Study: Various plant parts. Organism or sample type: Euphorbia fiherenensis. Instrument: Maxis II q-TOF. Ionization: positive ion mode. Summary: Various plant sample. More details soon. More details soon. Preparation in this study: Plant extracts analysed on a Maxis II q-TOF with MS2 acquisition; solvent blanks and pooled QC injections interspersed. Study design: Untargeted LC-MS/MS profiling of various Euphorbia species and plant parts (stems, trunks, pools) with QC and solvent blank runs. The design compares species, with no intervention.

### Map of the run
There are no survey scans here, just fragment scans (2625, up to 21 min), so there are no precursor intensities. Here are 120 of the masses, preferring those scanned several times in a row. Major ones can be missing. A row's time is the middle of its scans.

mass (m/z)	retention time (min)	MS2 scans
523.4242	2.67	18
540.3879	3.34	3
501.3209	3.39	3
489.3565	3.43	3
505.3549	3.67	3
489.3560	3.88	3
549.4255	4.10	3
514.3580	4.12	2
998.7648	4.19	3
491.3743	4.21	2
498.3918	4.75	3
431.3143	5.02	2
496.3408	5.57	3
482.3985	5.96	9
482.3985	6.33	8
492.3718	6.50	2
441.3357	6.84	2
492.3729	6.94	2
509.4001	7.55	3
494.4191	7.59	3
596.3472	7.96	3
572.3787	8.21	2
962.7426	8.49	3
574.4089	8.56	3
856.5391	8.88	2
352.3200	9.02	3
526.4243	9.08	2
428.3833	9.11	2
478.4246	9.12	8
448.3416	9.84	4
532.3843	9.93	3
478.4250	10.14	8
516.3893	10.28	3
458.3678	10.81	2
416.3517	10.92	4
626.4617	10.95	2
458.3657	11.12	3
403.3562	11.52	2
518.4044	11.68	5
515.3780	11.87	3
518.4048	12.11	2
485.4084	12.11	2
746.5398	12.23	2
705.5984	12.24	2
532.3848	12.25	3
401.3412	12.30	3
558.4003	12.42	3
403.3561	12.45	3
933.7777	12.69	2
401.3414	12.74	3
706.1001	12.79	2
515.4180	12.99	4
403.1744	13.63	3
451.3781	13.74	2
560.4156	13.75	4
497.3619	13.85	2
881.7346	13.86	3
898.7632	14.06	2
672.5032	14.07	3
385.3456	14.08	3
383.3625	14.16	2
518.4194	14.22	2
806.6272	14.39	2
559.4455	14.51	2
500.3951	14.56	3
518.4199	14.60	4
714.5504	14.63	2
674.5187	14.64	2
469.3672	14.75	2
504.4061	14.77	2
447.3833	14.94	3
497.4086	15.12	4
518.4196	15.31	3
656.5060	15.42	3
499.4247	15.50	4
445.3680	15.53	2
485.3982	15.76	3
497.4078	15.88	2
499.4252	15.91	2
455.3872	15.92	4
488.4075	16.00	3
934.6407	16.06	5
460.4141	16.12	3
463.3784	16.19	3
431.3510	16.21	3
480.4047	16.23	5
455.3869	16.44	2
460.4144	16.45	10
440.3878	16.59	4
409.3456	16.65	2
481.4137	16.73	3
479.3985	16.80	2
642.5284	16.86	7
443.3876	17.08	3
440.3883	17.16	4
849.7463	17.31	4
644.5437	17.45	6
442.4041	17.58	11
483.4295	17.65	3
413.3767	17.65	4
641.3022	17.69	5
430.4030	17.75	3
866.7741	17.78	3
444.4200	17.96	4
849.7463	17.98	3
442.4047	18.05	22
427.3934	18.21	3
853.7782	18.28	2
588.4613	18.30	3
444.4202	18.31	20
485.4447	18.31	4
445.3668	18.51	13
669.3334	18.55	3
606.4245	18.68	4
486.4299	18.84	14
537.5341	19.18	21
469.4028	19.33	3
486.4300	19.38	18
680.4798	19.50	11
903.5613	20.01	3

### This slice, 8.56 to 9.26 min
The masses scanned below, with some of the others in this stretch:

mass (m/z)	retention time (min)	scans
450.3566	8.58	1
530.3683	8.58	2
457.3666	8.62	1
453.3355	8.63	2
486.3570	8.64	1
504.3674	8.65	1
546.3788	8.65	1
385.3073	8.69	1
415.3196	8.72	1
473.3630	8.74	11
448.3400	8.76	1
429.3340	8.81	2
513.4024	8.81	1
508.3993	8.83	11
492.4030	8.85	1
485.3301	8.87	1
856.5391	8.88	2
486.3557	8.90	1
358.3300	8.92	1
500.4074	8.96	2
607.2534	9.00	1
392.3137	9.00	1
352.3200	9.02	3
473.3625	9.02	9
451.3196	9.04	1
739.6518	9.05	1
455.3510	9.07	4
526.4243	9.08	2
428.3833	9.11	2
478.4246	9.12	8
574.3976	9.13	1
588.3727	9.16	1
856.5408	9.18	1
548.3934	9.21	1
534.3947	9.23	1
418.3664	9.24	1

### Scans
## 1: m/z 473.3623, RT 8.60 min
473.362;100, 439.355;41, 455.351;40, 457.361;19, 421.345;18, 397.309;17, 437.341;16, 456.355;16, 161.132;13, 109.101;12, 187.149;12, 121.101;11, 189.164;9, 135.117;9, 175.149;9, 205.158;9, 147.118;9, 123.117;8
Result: Composition C30H49O4+; not identified further. A better scan would help confirm this. Confidence 0.95.
Fragment ions: 109.101 C8H13+; 147.118 C11H15+; 175.149 C13H19+; 187.149 C14H19+; 205.158 C14H21O+; 397.309 C27H41O2+ (loss of C3H8O2); 437.341 C30H45O2+ (loss of 2 H2O); 455.351 C30H47O3+ (loss of H2O); 473.362 C30H49O4+ (precursor)

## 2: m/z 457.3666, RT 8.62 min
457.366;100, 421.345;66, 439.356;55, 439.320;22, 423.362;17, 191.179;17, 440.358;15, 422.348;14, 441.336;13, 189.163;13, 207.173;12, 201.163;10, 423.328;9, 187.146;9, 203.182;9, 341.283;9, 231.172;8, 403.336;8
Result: C30H49O3+; most likely C30H48O3 as [M+H]+. No structure assigned. Confidence 0.87.
Fragment ions: 187.146 C14H19+; 201.163 C15H21+; 207.173 C14H23O+; 231.172 C16H23O+; 341.283 C24H37O+; 403.336 C30H43+ (loss of 3 H2O); 421.345 C30H45O+ (loss of 2 H2O); 423.328 C29H43O2+; 439.356 C30H47O2+ (loss of H2O); 441.336 C29H45O3+ (loss of CH4); 457.366 C30H49O3+ (precursor)

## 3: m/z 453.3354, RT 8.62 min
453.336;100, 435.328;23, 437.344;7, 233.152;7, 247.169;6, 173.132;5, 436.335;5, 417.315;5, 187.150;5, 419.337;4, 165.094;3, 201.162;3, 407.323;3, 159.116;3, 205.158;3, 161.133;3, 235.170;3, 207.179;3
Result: Tentative composition C30H45O3+. Confidence 0.89.
Chance of each structure for C30H44O3 [M+H]+: 0.15 Wilforlide B, CC12CC(OC1=O)C1(C)CCC3(C)C(=CCC4C5(C)CCC(=O)C(C)(C)C5CCC43C)C1C2; 0.85 something else
Fragment ions: 159.116 C12H15+; 173.132 C13H17+; 201.162 C15H21+; 205.158 C14H21O+; 233.152 C15H21O2+; 235.170 C15H23O2+; 247.169 C16H23O2+; 417.315 C30H41O+ (loss of 2 H2O); 435.328 C30H43O2+ (loss of H2O); 453.336 C30H45O3+ (precursor)

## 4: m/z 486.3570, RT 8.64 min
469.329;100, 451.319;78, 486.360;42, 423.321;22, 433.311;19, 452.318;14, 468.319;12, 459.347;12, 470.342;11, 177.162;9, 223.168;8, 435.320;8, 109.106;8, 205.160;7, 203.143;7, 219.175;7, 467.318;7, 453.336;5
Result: C30H48NO4+; most likely C30H44O4 as [M+NH4]+. No structure assigned. Confidence 0.92.
Fragment ions: 203.143 C14H19O+; 205.160 C14H21O+; 219.175 C15H23O+; 223.168 C14H23O2+; 423.321 C29H43O2+ (loss of CH5NO2); 433.311 C30H41O2+ (loss of 2 H2O + NH3); 451.319 C30H43O3+ (loss of H2O + NH3); 452.318 C29H42NO3+; 459.347 C29H47O4+ (loss of HCN); 469.329 C30H45O4+ (loss of NH3); 486.360 C30H48NO4+ (precursor)

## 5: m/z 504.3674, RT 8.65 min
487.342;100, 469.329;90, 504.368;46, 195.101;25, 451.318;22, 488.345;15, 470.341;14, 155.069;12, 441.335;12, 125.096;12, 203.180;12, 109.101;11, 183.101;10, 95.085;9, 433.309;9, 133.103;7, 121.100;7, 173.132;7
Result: C30H50NO5+; most likely C30H46O5 as [M+NH4]+. No structure assigned. Confidence 0.92.
Fragment ions: 95.085 C7H11+; 109.101 C8H13+; 125.096 C8H13O+; 155.069 C8H11O3+; 173.132 C13H17+; 183.101 C10H15O3+; 195.101 C11H15O3+; 433.309 C30H41O2+; 441.335 C29H45O3+ (loss of CH5NO2); 451.318 C30H43O3+ (loss of 2 H2O + NH3); 469.329 C30H45O4+ (loss of H2O + NH3); 487.342 C30H47O5+ (loss of NH3); 504.368 C30H50NO5+ (precursor)

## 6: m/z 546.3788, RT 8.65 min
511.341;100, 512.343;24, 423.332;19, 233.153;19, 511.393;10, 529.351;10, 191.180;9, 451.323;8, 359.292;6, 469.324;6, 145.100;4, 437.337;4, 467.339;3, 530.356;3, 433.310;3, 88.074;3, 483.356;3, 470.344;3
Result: Tentative composition C32H52NO6+. Confidence 0.57.
Fragment ions: 233.153 C15H21O2+; 359.292 C24H39O2+; 451.323 C30H43O3+; 511.341 C32H47O5+ (loss of H2O + NH3); 529.351 C32H49O6+ (loss of NH3)

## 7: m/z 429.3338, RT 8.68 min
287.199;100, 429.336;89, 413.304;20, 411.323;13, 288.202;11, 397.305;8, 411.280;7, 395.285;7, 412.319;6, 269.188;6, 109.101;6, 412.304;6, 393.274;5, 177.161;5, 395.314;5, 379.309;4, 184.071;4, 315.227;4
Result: Tentative composition C28H45O3+. Confidence 0.57.
Fragment ions: 109.101 C8H13+; 269.188 C19H25O+; 287.199 C19H27O2+; 397.305 C27H41O2+ (loss of CH4O); 411.323 C28H43O2+ (loss of H2O); 413.304 C27H41O3+ (loss of CH4); 429.336 C28H45O3+ (precursor)

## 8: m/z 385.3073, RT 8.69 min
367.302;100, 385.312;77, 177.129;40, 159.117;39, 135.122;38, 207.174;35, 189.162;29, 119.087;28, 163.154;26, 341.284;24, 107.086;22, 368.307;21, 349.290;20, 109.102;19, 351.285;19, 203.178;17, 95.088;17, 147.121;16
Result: Composition C26H41O2+; not identified further. Confidence 1.00.
Fragment ions: 107.086 C8H11+; 109.102 C8H13+; 119.087 C9H11+; 159.117 C12H15+; 207.174 C14H23O+; 341.284 C24H37O+ (loss of C2H4O); 349.290 C26H37+ (loss of 2 H2O); 367.302 C26H39O+ (loss of H2O); 385.312 C26H41O2+ (precursor)

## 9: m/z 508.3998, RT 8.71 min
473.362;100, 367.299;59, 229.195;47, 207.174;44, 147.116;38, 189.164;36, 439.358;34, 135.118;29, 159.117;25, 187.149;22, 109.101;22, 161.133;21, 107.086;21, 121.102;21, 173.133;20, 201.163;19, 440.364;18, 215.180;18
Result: C30H54NO5+; most likely C30H50O5 as [M+NH4]+. No structure assigned. Confidence 0.96.
Fragment ions: 107.086 C8H11+; 109.101 C8H13+; 147.116 C11H15+; 159.117 C12H15+; 173.133 C13H17+; 187.149 C14H19+; 201.163 C15H21+; 207.174 C14H23O+; 215.180 C16H23+; 229.195 C17H25+; 473.362 C30H49O4+ (loss of H2O + NH3)

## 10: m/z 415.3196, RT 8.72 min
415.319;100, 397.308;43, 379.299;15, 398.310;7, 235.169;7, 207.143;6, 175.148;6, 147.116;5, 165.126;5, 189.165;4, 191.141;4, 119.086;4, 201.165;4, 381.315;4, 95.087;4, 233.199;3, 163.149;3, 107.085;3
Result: Composition C27H43O3+; not identified further. Confidence 1.00.
Fragment ions: 95.087 C7H11+; 107.085 C8H11+; 119.086 C9H11+; 147.116 C11H15+; 165.126 C11H17O+; 175.148 C13H19+; 191.141 C13H19O+; 201.165 C15H21+; 235.169 C15H23O2+; 379.299 C27H39O+ (loss of 2 H2O); 397.308 C27H41O2+ (loss of H2O); 415.319 C27H43O3+ (precursor)

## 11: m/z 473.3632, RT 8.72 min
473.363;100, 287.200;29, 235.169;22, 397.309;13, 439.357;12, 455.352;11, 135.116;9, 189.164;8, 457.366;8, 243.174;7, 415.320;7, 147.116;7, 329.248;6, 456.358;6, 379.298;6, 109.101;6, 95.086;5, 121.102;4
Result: Composition C30H49O4+; not identified further. Confidence 0.97.
Fragment ions: 95.086 C7H11+; 109.101 C8H13+; 147.116 C11H15+; 235.169 C15H23O2+; 243.174 C17H23O+; 287.200 C19H27O2+; 329.248 C22H33O2+; 379.298 C27H39O+; 397.309 C27H41O2+ (loss of C3H8O2); 415.320 C27H43O3+ (loss of C3H6O); 455.352 C30H47O3+ (loss of H2O); 473.363 C30H49O4+ (precursor)

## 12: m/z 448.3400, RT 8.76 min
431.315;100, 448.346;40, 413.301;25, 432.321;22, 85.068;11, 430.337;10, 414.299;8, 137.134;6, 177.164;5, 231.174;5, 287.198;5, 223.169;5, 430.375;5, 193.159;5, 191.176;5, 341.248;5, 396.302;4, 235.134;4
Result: Tentative composition C27H46NO4+. Confidence 0.85.
Fragment ions: 137.134 C10H17+; 193.159 C13H21O+; 223.169 C14H23O2+; 231.174 C16H23O+; 235.134 C14H19O3+; 287.198 C19H27O2+; 413.301 C27H41O3+ (loss of H2O + NH3); 414.299 C26H40NO3+; 431.315 C27H43O4+ (loss of NH3); 448.346 C27H46NO4+ (precursor)

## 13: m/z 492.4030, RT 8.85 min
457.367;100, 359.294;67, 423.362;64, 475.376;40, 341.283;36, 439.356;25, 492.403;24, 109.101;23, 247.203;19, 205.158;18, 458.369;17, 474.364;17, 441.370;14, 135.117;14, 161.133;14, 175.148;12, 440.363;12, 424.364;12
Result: Tentatively CC(C)(C=CCC(C)(O)C1CCC2(C)C1CCC1C3(C)CCC(=O)C(C)(C)C3CCC12C)OO or a related isomer (C30H50O4, [M+NH4]+). Confidence 0.51.
Chance of each structure for C30H50O4 [M+NH4]+: 0.35 CC(C)(C=CCC(C)(O)C1CCC2(C)C1CCC1C3(C)CCC(=O)C(C)(C)C3CCC12C)OO; 0.65 something else
Fragment ions: 109.101 C8H13+; 175.148 C13H19+; 205.158 C14H21O+; 247.203 C17H27O+; 359.294 C24H39O2+; 439.356 C30H47O2+ (loss of 2 H2O + NH3); 457.367 C30H49O3+ (loss of H2O + NH3); 475.376 C30H51O4+ (loss of NH3); 492.403 C30H54NO4+ (precursor)

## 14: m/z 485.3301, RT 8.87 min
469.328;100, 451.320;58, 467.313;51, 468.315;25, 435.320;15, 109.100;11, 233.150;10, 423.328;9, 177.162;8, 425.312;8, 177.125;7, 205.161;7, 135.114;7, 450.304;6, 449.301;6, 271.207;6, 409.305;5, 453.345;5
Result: Composition C30H45O5+; not identified further.

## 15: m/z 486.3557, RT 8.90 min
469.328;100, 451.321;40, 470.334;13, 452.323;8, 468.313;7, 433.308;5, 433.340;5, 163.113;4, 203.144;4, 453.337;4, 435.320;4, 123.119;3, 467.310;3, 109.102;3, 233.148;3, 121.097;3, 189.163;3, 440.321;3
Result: C30H48NO4+; most likely C30H44O4 as [M+NH4]+. No structure assigned. Confidence 0.92.
Fragment ions: 163.113 C11H15O+; 433.308 C30H41O2+ (loss of 2 H2O + NH3); 451.321 C30H43O3+ (loss of H2O + NH3); 469.328 C30H45O4+ (loss of NH3)

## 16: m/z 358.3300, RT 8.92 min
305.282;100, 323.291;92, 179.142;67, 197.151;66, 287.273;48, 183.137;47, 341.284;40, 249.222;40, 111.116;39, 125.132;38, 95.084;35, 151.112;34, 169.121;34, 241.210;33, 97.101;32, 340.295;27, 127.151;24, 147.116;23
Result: Tentative composition C21H44NO3+. Confidence 0.65.
Fragment ions: 95.084 C7H11+; 97.101 C7H13+; 111.116 C8H15+; 125.132 C9H17+; 147.116 C11H15+; 151.112 C10H15O+; 169.121 C10H17O2+; 179.142 C12H19O+; 183.137 C11H19O2+; 287.273 C21H35+; 305.282 C21H37O+ (loss of 2 H2O + NH3); 323.291 C21H39O2+ (loss of H2O + NH3)

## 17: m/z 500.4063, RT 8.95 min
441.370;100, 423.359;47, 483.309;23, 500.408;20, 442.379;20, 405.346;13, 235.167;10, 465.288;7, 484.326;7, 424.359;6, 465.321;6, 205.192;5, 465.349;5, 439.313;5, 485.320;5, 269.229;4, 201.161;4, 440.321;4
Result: Tentative composition C32H54NO3+. Another ion of the same compound would help confirm this. Confidence 0.64.
Fragment ions: 201.161 C15H21+; 235.167 C15H23O2+; 405.346 C30H45+; 423.359 C30H47O+ (loss of C2H7NO2); 424.359 C29H46NO+ (loss of C3H8O2); 441.370 C30H49O2+ (loss of C2H5NO); 500.408 C32H54NO3+ (precursor)

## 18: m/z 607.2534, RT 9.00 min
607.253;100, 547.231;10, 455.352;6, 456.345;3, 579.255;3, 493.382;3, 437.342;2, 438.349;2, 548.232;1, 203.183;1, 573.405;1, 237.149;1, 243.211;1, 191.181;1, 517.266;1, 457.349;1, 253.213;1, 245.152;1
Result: Precursor loses CO to 579.255, C2H4O2 to 547.231. Formula: undetermined. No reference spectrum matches.

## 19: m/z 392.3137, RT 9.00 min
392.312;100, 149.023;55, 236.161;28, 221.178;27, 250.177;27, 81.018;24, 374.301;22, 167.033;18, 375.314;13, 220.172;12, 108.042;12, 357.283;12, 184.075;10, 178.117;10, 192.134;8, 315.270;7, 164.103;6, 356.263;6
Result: Precursor loses H2O to 374.301. Formula: undetermined. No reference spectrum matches.

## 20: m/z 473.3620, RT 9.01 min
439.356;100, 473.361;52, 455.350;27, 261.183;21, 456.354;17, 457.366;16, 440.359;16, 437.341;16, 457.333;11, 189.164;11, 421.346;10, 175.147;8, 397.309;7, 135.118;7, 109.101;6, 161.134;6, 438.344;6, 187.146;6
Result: Composition C30H49O4+; not identified further.

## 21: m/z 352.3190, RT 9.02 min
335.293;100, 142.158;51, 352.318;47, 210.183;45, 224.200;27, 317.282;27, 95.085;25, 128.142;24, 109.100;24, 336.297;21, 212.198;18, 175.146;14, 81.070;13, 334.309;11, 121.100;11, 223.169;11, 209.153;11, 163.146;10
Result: Composition C22H42NO2+; not identified further. Confidence 0.95.
Fragment ions: 81.070 C6H9+; 95.085 C7H11+; 109.100 C8H13+; 128.142 C8H18N+; 142.158 C9H20N+; 175.146 C13H19+; 209.153 C13H21O2+; 210.183 C13H24NO+; 212.198 C13H26NO+; 223.169 C14H23O2+; 224.200 C14H26NO+; 317.282 C22H37O+ (loss of H2O + NH3); 334.309 C22H40NO+ (loss of H2O); 335.293 C22H39O2+ (loss of NH3); 352.318 C22H42NO2+ (precursor)

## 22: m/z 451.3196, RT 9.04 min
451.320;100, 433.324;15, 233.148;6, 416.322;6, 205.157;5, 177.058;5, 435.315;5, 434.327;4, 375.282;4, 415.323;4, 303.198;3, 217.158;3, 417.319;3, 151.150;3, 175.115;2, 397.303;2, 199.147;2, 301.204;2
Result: Composition C28H44NaO3+; not identified further. Another ion of the same compound would help confirm this.

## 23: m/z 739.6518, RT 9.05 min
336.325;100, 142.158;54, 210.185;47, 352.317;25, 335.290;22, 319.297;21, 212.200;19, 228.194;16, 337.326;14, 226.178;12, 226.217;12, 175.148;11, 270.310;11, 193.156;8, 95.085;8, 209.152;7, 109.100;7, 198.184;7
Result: Low-mass fragments fit 142.158 C9H20N+. Candidate ion formulas, none certain: C44H87N2O6+ 0.11. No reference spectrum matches.

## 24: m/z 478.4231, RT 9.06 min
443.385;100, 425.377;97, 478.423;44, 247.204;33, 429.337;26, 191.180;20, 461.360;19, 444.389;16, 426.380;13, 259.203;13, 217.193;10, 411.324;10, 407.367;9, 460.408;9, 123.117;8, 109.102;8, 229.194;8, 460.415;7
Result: C30H56NO3+; most likely C30H52O3 as [M+NH4]+. No structure assigned. Confidence 0.96.
Fragment ions: 109.102 C8H13+; 217.193 C16H25+; 229.194 C17H25+; 247.204 C17H27O+; 259.203 C18H27O+; 407.367 C30H47+; 425.377 C30H49O+ (loss of 2 H2O + NH3); 443.385 C30H51O2+ (loss of H2O + NH3); 460.415 C30H54NO2+ (loss of H2O); 478.423 C30H56NO3+ (precursor)

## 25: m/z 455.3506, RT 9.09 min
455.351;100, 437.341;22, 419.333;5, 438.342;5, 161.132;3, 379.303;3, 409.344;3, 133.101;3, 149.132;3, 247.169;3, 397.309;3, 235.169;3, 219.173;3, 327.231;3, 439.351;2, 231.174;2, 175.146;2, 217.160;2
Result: C30H47O3+; most likely C30H46O3 as [M+H]+. No structure assigned. Confidence 0.77.
Fragment ions: 133.101 C10H13+; 175.146 C13H19+; 217.160 C15H21O+; 219.173 C15H23O+; 231.174 C16H23O+; 235.169 C15H23O2+; 247.169 C16H23O2+; 327.231 C22H31O2+; 397.309 C27H41O2+ (loss of C3H6O); 409.344 C29H45O+ (loss of CH2O2); 419.333 C30H43O+ (loss of 2 H2O); 437.341 C30H45O2+ (loss of H2O); 455.351 C30H47O3+ (precursor)

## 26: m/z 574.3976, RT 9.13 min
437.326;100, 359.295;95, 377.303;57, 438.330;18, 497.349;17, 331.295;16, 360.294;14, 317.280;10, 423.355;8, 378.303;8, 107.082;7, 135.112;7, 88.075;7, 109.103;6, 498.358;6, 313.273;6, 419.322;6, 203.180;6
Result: Low-mass fragments fit 109.103 C8H13+, 88.075 C4H10NO+. Formula: undetermined. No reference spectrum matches.

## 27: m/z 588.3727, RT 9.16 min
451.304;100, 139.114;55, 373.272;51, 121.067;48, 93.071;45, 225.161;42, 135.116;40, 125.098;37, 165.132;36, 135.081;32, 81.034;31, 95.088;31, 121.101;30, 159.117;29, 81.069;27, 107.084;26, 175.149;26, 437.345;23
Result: Low-mass fragments fit 125.098 C8H13O+, 93.071 C7H9+. Formula: undetermined. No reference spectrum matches.

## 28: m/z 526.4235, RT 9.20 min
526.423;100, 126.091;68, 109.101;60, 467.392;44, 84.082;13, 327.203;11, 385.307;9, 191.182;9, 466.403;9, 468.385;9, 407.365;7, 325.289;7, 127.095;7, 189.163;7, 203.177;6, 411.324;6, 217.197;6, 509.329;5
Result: C34H56NO3+; most likely C34H55NO3 as [M+H]+. No structure assigned. Confidence 0.75.
Fragment ions: 84.082 C5H10N+; 109.101 C8H13+; 126.091 C7H12NO+; 325.289 C24H37+; 385.307 C26H41O2+; 407.365 C30H47+; 411.324 C28H43O2+; 466.403 C32H52NO+ (loss of C2H4O2); 467.392 C32H51O2+ (loss of C2H5NO); 468.385 C31H50NO2+ (loss of C3H6O); 526.423 C34H56NO3+ (precursor)

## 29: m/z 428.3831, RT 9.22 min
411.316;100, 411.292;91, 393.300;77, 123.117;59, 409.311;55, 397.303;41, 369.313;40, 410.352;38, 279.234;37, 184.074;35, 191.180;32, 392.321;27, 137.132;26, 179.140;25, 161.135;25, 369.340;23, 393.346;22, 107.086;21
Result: Precursor loses H2O + NH3 to 393.346. Low-mass fragments fit 107.086 C8H11+. Formula: undetermined. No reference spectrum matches.

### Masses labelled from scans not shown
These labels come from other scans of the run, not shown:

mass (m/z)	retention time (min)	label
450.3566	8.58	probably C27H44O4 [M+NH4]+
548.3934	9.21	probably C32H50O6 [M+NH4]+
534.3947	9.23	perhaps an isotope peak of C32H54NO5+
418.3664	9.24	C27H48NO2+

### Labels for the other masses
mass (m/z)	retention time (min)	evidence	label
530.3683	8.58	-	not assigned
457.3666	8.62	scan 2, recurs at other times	probably C30H48O3 [M+H]+ (perhaps background, or a peak's tail)
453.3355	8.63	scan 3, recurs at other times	tentatively C30H45O3+ (perhaps background, or a peak's tail)
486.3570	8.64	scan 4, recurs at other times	probably C30H44O4 [M+NH4]+ (perhaps background, or a peak's tail)
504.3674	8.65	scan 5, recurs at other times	probably C30H46O5 [M+NH4]+ (perhaps background, or a peak's tail)
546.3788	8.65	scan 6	tentatively C32H52NO6+
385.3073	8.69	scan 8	C26H41O2+
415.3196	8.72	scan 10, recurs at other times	C27H43O3+ (perhaps background, or a peak's tail)
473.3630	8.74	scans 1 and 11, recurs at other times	probably C30H49O4+ (perhaps background, or a peak's tail)
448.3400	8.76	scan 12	tentatively C27H46NO4+
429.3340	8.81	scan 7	tentatively C28H45O3+
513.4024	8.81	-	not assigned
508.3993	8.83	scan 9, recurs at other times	probably C30H50O5 [M+NH4]+ (perhaps background, or a peak's tail)
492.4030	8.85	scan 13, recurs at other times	tentatively CC(C)(C=CCC(C)(O)C1CCC2(C)C1CCC1C3(C)CCC(=O)C(C)(C)C3CCC12C)OO or an isomer, C30H50O4 [M+NH4]+ (perhaps background, or a peak's tail)
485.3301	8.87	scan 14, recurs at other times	probably C30H45O5+ (perhaps background, or a peak's tail)
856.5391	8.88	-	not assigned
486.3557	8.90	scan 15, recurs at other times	probably C30H44O4 [M+NH4]+ (perhaps background, or a peak's tail)
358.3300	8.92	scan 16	tentatively C21H44NO3+
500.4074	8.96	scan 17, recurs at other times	tentatively C32H54NO3+ (perhaps background, or a peak's tail)
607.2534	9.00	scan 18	not assigned
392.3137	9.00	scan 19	not assigned
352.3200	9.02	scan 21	C22H42NO2+
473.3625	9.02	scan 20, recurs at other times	probably C30H49O4+ (perhaps background, or a peak's tail)
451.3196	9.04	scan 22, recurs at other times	probably C28H44NaO3+ (perhaps background, or a peak's tail)
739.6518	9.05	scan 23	not assigned
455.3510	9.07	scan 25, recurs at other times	probably C30H46O3 [M+H]+ (perhaps background, or a peak's tail)
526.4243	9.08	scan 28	probably C34H55NO3 [M+H]+
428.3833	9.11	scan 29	not assigned
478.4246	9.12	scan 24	probably C30H52O3 [M+NH4]+
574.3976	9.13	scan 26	not assigned
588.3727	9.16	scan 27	not assigned
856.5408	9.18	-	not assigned